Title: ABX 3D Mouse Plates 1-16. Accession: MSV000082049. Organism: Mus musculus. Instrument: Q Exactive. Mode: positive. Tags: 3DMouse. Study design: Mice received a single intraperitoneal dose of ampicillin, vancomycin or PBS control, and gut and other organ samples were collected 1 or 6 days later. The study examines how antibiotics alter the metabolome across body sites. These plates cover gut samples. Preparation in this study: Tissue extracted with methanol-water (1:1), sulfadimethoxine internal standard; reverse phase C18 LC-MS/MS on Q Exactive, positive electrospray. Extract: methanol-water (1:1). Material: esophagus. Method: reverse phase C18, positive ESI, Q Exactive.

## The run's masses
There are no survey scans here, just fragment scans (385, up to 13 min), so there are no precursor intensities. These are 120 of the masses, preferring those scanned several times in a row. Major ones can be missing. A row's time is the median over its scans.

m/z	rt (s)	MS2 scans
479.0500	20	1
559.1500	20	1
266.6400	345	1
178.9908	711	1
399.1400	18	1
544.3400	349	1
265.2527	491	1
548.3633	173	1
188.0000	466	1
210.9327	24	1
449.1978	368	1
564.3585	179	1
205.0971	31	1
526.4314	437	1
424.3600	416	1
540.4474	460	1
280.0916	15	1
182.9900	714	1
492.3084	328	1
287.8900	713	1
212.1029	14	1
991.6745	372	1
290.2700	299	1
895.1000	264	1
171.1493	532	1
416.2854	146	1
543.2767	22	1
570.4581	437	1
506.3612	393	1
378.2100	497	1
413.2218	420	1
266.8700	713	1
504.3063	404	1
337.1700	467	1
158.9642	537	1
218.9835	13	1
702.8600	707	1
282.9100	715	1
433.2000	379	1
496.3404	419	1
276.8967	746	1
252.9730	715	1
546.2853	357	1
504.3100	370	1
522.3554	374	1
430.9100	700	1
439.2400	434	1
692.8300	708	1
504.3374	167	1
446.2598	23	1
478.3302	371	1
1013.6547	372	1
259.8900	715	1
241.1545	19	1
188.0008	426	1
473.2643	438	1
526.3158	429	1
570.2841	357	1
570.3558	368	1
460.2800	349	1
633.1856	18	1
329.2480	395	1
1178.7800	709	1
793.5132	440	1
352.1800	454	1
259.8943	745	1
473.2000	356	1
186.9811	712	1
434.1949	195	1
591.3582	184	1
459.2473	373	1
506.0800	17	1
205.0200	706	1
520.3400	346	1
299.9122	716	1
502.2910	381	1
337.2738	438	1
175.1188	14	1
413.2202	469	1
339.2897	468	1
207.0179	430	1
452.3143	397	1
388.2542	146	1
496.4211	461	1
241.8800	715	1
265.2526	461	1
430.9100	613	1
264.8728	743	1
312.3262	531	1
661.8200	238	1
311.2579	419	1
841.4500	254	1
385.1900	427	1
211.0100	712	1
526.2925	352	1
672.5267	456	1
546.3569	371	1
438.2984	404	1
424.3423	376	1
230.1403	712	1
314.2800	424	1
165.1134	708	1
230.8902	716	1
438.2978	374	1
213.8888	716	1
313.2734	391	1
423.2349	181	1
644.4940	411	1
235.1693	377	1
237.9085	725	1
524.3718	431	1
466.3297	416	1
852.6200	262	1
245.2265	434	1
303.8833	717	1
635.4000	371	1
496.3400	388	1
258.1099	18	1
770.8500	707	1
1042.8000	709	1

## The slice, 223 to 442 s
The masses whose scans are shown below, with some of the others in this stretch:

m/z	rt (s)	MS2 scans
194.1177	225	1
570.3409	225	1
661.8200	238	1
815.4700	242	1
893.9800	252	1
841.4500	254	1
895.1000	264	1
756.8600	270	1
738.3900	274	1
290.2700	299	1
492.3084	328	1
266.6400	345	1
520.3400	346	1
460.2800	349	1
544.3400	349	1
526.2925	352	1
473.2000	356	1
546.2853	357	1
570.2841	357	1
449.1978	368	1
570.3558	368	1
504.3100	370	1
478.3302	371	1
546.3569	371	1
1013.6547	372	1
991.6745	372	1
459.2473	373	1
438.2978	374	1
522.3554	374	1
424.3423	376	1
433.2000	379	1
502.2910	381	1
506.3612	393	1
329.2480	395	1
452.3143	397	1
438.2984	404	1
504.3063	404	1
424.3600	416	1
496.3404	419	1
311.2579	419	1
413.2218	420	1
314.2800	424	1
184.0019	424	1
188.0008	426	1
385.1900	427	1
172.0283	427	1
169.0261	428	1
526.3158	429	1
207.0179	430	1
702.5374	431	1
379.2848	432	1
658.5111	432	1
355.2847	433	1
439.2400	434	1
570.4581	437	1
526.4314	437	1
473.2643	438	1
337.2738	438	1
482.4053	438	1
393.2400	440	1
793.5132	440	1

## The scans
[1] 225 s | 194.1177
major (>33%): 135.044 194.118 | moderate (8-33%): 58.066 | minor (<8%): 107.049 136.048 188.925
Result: Tentatively (4-carboxyphenyl)methyl-trimethylazanium, C[N+](C)(C)Cc1ccc(C(=O)O)cc1 (C11H16NO2, [M]+). Confidence 0.58.
Annotated peaks:
  194.118: C11H16NO2+ precursor
  135.044: C8H7O2+ (C3H9N lost)
  107.049: C7H7O+ (C4H9NO lost)
  58.066: C3H8N+
Structure candidates for C11H16NO2 [M]+, most likely first:
  (4-carboxyphenyl)methyl-trimethylazanium, C[N+](C)(C)Cc1ccc(C(=O)O)cc1 0.58
  (3-carboxyphenyl)methyl-trimethylazanium, C[N+](C)(C)Cc1cccc(C(=O)O)c1 0.06
  other 0.36

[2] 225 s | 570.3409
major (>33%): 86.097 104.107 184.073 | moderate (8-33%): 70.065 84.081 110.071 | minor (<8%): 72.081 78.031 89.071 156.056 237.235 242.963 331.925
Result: A weak lead: LPC 18:1;O3, C26H52NO10P, [M+H]+. Confidence 0.90.
Annotated peaks:
  184.073: C5H15NO4P+
  104.107: C5H14NO+
  86.097: C5H12N+
  84.081: C5H10N+
  72.081: C4H10N+
  70.065: C4H8N+

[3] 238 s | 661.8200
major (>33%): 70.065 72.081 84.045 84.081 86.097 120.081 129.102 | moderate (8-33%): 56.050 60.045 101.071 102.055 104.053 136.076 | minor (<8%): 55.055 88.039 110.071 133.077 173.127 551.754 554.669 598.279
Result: Small ions: 136.076 C8H10NO+, 129.102 C6H13N2O+, 120.081 C8H10N+, 110.071 C5H8N3+, 102.055 C4H8NO2+, 101.071 C4H9N2O+, 86.097 C5H12N+, 84.081 C5H10N+, 84.045 C4H6NO+, 72.081 C4H10N+, 70.065 C4H8N+, 60.045 C2H6NO+, 56.050 C3H6N+, 55.055 C4H7+. Commonly read as 136.076 (tyrosine immonium), 120.081 (phenylalanine immonium), 86.097 (leucine or isoleucine immonium), though other structures fit. No confident formula. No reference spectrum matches.

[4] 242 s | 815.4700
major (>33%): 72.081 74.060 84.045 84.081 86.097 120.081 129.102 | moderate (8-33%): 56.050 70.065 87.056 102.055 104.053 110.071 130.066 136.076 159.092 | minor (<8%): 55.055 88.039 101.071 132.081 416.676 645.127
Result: Small ions: 159.092 C10H11N2+, 136.076 C8H10NO+, 132.081 C9H10N+, 130.066 C9H8N+, 129.102 C6H13N2O+, 120.081 C8H10N+, 110.071 C5H8N3+, 102.055 C4H8NO2+, 101.071 C4H9N2O+, 88.039 C3H6NO2+, 87.056 C3H7N2O+, 86.097 C5H12N+, 84.081 C5H10N+, 84.045 C4H6NO+, 74.060 C3H8NO+, 72.081 C4H10N+, 70.065 C4H8N+, 56.050 C3H6N+, 55.055 C4H7+. Commonly read as 159.092 (tryptophan immonium), 136.076 (tyrosine immonium), 130.066 (indole methylene), though other structures fit. No confident formula. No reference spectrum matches.

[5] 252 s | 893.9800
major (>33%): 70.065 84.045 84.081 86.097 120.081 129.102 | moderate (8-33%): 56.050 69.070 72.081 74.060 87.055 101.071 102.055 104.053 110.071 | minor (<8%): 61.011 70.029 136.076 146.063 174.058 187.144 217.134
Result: Small ions: 136.076 C8H10NO+, 129.102 C6H13N2O+, 120.081 C8H10N+, 110.071 C5H8N3+, 102.055 C4H8NO2+, 101.071 C4H9N2O+, 87.055 C3H7N2O+, 86.097 C5H12N+, 84.081 C5H10N+, 84.045 C4H6NO+, 74.060 C3H8NO+, 72.081 C4H10N+, 70.065 C4H8N+, 70.029 C3H4NO+, 69.070 C5H9+, 56.050 C3H6N+. Commonly read as 120.081 (phenylalanine immonium), 86.097 (leucine or isoleucine immonium), 84.081 (lysine or pipecolate immonium), though other structures fit. No confident formula. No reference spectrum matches.

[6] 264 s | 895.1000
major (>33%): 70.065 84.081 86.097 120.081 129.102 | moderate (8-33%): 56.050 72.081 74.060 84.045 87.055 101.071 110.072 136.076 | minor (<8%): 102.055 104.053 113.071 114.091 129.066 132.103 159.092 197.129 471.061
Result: Small ions: 159.092 C10H11N2+, 136.076 C8H10NO+, 132.103 C6H14NO2+, 129.066 C5H9N2O2+, 120.081 C8H10N+, 110.072 C5H8N3+, 101.071 C4H9N2O+, 87.055 C3H7N2O+, 86.097 C5H12N+, 84.081 C5H10N+, 84.045 C4H6NO+, 74.060 C3H8NO+, 72.081 C4H10N+, 70.065 C4H8N+, 56.050 C3H6N+. Commonly read as 120.081 (phenylalanine immonium), 110.072 (histidine immonium), 86.097 (leucine or isoleucine immonium), though other structures fit. No confident formula. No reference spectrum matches.

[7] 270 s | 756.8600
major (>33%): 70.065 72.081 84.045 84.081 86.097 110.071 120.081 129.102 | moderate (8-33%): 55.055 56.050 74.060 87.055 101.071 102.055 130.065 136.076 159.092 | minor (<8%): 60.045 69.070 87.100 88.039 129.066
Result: Small ions: 159.092 C10H11N2+, 136.076 C8H10NO+, 130.065 C9H8N+, 129.102 C6H13N2O+, 129.066 C5H9N2O2+, 120.081 C8H10N+, 110.071 C5H8N3+, 102.055 C4H8NO2+, 101.071 C4H9N2O+, 88.039 C3H6NO2+, 87.055 C3H7N2O+, 86.097 C5H12N+, 84.081 C5H10N+, 84.045 C4H6NO+, 74.060 C3H8NO+, 72.081 C4H10N+, 70.065 C4H8N+, 69.070 C5H9+, 60.045 C2H6NO+, 56.050 C3H6N+, 55.055 C4H7+. Commonly read as 136.076 (tyrosine immonium), 120.081 (phenylalanine immonium), 110.071 (histidine immonium), though other structures fit. No confident formula. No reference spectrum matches.

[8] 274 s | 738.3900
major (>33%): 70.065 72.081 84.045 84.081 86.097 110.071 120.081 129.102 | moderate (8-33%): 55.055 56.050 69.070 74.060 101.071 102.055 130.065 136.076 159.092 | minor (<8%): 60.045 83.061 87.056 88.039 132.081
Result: Small ions: 159.092 C10H11N2+, 136.076 C8H10NO+, 132.081 C9H10N+, 130.065 C9H8N+, 129.102 C6H13N2O+, 120.081 C8H10N+, 110.071 C5H8N3+, 102.055 C4H8NO2+, 101.071 C4H9N2O+, 87.056 C3H7N2O+, 86.097 C5H12N+, 84.081 C5H10N+, 84.045 C4H6NO+, 74.060 C3H8NO+, 72.081 C4H10N+, 70.065 C4H8N+, 69.070 C5H9+, 60.045 C2H6NO+, 56.050 C3H6N+, 55.055 C4H7+. Commonly read as 159.092 (tryptophan immonium), 136.076 (tyrosine immonium), 120.081 (phenylalanine immonium), though other structures fit. Tentative formulas, best first: C47H52N3O5+ 0.09. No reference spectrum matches.

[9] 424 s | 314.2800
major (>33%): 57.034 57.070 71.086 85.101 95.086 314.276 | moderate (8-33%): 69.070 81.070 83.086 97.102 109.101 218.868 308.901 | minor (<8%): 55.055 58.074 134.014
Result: Small ions: 109.101 C8H13+, 97.102 C7H13+, 95.086 C7H11+, 85.101 C6H13+, 83.086 C6H11+, 81.070 C6H9+, 71.086 C5H11+, 69.070 C5H9+, 57.070 C4H9+, 57.034 C3H5O+, 55.055 C4H7+. No confident formula. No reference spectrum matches.

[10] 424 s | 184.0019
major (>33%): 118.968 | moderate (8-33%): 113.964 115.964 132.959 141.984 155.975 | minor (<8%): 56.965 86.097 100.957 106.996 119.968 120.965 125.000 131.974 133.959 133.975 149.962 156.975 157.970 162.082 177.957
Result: Likely inorganic or metal-containing ion. Confidence 0.80.

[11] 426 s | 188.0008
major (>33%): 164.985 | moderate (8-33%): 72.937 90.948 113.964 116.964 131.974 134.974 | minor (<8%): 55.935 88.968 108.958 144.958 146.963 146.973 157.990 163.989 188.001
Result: Likely inorganic or metal-containing ion. Confidence 0.80.

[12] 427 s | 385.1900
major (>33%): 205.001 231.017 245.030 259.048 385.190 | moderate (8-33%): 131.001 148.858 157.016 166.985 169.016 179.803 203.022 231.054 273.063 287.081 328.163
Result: Likely metal adduct ion. This scan alone may not settle the call. Confidence 0.82.

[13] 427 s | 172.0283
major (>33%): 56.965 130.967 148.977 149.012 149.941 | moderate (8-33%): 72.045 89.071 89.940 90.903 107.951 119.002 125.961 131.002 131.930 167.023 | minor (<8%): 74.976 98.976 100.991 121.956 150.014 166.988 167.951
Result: Reads as calcium adduct ion (CaC6H9N2Na+). Confidence 0.75.

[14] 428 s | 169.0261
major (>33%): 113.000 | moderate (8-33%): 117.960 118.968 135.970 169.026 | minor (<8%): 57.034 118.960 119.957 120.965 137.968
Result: Likely formula C4H9O5P ([M+H]+, ion C4H10O5P+). Confidence 0.84. Class: Organic phosphoric acids and derivatives. This scan alone may not settle the call.
Annotated peaks:
  169.026: C4H10O5P+ precursor
  113.000: CH6O4P+ (C3H4O lost)
  57.034: C3H5O+
Structure candidates for C4H9O5P [M+H]+, most likely first:
  methyl oxiran-2-ylmethyl hydrogen phosphate, COP(=O)(O)OCC1CO1 0.12
  COP1(=O)OCC(O)CO1 0.03
  other 0.85

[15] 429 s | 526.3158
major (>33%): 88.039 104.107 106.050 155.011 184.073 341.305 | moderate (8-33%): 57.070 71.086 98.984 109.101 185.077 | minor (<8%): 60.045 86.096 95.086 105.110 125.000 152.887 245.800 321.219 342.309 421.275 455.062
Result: A weak lead: LPS 18:0, C24H48NO9P, [M+H]+. Confidence 0.91.
Annotated peaks:
  341.305: C21H41O3+
  321.219: C16H34O4P+
  184.073: C5H15NO4P+
  155.011: C3H8O5P+
  125.000: C2H6O4P+
  109.101: C8H13+
  106.050: C3H8NO3+
  104.107: C5H14NO+
  98.984: H4O4P+
  95.086: C7H11+
  88.039: C3H6NO2+
  86.096: C5H12N+
  71.086: C5H11+
  60.045: C2H6NO+
  57.070: C4H9+

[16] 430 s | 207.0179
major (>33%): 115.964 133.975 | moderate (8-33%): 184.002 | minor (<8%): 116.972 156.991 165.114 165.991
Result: Likely inorganic or metal-containing ion. This scan alone may not settle the call. Confidence 0.78.

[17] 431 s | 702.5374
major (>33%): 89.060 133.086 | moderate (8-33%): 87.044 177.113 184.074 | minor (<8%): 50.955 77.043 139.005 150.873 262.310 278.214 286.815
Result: Likely formula C35H72O12 ([M+NH4]+, ion C35H76NO12+). Confidence 0.82. Class: Organooxygen compounds.
Annotated peaks:
  177.113: C8H17O4+
  133.086: C6H13O3+
  89.060: C4H9O2+
  87.044: C4H7O2+
Structure candidates for C35H72O12 [M+NH4]+, most likely first:
  CCCCCCCCCCCCCOCCOCCOCCOCCOCCOCCOCCOCCOCCOCCOCCO 0.46
  CC(C)CCCCCCCCCCOCCOCCOCCOCCOCCOCCOCCOCCOCCOCCOCCO 0.04
  other 0.50

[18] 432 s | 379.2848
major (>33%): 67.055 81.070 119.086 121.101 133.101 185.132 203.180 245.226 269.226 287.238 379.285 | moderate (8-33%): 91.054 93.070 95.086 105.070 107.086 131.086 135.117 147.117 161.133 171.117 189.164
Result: Likely formula C23H38O4 ([M+H]+, ion C23H39O4+). Confidence 0.99. Class: Glycerolipids.
Annotated peaks:
  379.285: C23H39O4+ precursor
  287.238: C20H31O+ (C3H8O3 lost)
  269.226: C20H29+
  245.226: C18H29+
  203.180: C15H23+
  189.164: C14H21+
  185.132: C14H17+
  171.117: C13H15+
  161.133: C12H17+
  147.117: C11H15+
  135.117: C10H15+
  133.101: C10H13+
  131.086: C10H11+
  121.101: C9H13+
  119.086: C9H11+
  107.086: C8H11+
  105.070: C8H9+
  95.086: C7H11+
  93.070: C7H9+
  91.054: C7H7+
  81.070: C6H9+
  67.055: C5H7+

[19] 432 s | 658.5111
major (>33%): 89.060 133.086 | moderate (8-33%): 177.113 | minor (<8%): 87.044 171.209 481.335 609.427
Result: Likely formula C33H68O11 ([M+NH4]+, ion C33H72NO11+). Confidence 0.78. Class: Organooxygen compounds.
Annotated peaks:
  177.113: C8H17O4+
  133.086: C6H13O3+
  89.060: C4H9O2+
  87.044: C4H7O2+
Structure candidates for C33H68O11 [M+NH4]+, most likely first:
  C13-Alcohol-10-ethoxylate, CCCCCCCCCCCCCOCCOCCOCCOCCOCCOCCOCCOCCOCCOCCO 0.23
  CCCCCCCCCCCC(C)OCCOCCOCCOCCOCCOCCOCCOCCOCCOCCO 0.20
  CC(C)CCCCCCCCCCOCCOCCOCCOCCOCCOCCOCCOCCOCCOCCO 0.05
  other 0.52

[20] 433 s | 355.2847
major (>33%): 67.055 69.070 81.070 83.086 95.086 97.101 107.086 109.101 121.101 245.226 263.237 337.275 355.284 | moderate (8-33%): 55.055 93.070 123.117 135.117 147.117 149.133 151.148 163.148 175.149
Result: Likely formula C21H38O4 ([M+H]+, ion C21H39O4+). Confidence 0.97.
Annotated peaks:
  355.284: C21H39O4+ precursor
  337.275: C21H37O3+ (H2O lost)
  263.237: C18H31O+ (C3H8O3 lost)
  245.226: C18H29+
  175.149: C13H19+
  163.148: C12H19+
  151.148: C11H19+
  149.133: C11H17+
  147.117: C11H15+
  135.117: C10H15+
  123.117: C9H15+
  121.101: C9H13+
  109.101: C8H13+
  107.086: C8H11+
  97.101: C7H13+
  95.086: C7H11+
  93.070: C7H9+
  83.086: C6H11+
  81.070: C6H9+
  69.070: C5H9+
  67.055: C5H7+
  55.055: C4H7+

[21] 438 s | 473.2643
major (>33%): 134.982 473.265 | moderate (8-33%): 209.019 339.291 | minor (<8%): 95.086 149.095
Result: [M+Na]+ of C22H43O7P; a weak lead is CCCCCCCCC=CCCCCCCCC(=O)OCC(O)COP(=O)(O)OC or something close to it. Confidence 0.52. Class: Glycerophospholipids.
Annotated peaks:
  473.265: C22H43NaO7P+ precursor
  339.291: C21H39O3+
  209.019: C4H11NaO6P+
  134.982: CH5NaO4P+
  95.086: C7H11+

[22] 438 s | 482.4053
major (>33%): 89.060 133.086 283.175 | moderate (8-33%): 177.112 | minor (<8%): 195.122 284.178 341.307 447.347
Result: Likely formula C25H52O7 ([M+NH4]+, ion C25H56NO7+). Confidence 0.88. Class: Organooxygen compounds.
Annotated peaks:
  283.175: C12H27O7+
Structure candidates for C25H52O7 [M+NH4]+, most likely first:
  CCCCCCCCCCCCCOCCOCCOCCOCCOCCOCCO 0.27
  CCCCCCCCCCCC(C)OCCOCCOCCOCCOCCOCCO (in silico) 0.08
  other 0.65

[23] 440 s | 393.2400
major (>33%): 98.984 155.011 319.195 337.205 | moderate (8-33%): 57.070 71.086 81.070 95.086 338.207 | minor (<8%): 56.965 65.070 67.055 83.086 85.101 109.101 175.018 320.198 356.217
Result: Ion formula probably C19H38O6P+. Confidence 0.54.
Annotated peaks:
  155.011: C3H8O5P+
  109.101: C8H13+
  98.984: H4O4P+
  95.086: C7H11+
  85.101: C6H13+
  83.086: C6H11+
  81.070: C6H9+
  71.086: C5H11+
  67.055: C5H7+
  57.070: C4H9+
Structure candidates for C19H37O6P [M+H]+, most likely first:
  CPA(16:0/0:0), CCCCCCCCCCCCCCCC(=O)OCC1COP(=O)(O)O1 0.39
  other 0.61

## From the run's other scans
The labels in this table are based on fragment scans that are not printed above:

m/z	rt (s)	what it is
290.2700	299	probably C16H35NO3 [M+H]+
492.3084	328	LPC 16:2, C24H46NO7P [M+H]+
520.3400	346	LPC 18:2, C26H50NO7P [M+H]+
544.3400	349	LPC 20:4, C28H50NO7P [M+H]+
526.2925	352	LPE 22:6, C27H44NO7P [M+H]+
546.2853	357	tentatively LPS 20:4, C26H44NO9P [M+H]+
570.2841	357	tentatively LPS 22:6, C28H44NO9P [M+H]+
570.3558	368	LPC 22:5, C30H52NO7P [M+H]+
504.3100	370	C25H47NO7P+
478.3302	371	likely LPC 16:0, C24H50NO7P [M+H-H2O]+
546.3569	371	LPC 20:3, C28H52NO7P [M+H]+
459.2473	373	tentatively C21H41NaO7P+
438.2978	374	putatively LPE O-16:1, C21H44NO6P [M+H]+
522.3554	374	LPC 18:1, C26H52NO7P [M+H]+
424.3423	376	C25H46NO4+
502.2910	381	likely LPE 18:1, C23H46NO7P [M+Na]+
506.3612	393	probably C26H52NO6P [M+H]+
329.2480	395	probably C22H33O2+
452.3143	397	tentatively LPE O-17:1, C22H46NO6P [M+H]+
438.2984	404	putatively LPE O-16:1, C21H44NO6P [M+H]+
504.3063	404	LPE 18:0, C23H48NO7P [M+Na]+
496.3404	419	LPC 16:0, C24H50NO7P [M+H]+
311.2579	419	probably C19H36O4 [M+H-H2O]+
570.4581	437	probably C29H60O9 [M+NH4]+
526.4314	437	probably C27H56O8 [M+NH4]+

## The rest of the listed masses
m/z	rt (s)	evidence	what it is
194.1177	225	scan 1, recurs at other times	tentatively (4-carboxyphenyl)methyl-trimethylazanium, C11H16NO2 [M]+, usually a lab contaminant (perhaps background, or a peak's tail)
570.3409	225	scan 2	tentatively LPC 18:1;O3, C26H52NO10P [M+H]+
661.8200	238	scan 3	unknown
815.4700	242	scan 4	unknown
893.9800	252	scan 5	unknown
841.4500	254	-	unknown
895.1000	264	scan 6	unknown
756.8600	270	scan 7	unknown
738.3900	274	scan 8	unknown
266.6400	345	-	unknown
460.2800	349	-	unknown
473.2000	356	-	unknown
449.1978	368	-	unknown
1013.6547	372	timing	probably [2M+Na]+ of the molecule that gives 478.3302 (likely LPC 16:0)
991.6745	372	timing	probably [2M+H]+ of the molecule that gives 478.3302 (likely LPC 16:0)
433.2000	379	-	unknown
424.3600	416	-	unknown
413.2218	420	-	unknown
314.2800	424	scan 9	unknown
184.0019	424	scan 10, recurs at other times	probably an inorganic or metal-containing ion (perhaps background, or a peak's tail)
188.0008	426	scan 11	probably an inorganic or metal-containing ion
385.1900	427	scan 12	probably a metal adduct ion
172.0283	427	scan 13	probably a calcium adduct ion
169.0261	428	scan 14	probably C4H9O5P [M+H]+
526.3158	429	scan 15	tentatively LPS 18:0, C24H48NO9P [M+H]+
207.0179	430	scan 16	probably an inorganic or metal-containing ion
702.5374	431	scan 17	probably C35H72O12 [M+NH4]+
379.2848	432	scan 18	probably C23H38O4 [M+H]+
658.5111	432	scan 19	probably C33H68O11 [M+NH4]+
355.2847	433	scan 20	probably C21H38O4 [M+H]+
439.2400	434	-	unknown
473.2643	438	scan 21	tentatively CCCCCCCCC=CCCCCCCCC(=O)OCC(O)COP(=O)(O)OC or an isomer, C22H43O7P [M+Na]+
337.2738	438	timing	probably [M+H-H2O]+ of the molecule that gives 355.2847 (C21H38O4)
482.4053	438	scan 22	probably C25H52O7 [M+NH4]+
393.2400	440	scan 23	tentatively C19H38O6P+
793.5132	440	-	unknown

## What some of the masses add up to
- At 371 s, 3 masses probably come from one molecule, likely LPC 16:0 (C24H50NO7P): 478.3302 [M+H-H2O]+, 991.6745 [2M+H]+ and 1013.6547 [2M+Na]+.
- At 433 s, 2 masses probably come from one molecule, C21H38O4: 355.2847 [M+H]+ and 337.2738 [M+H-H2O]+.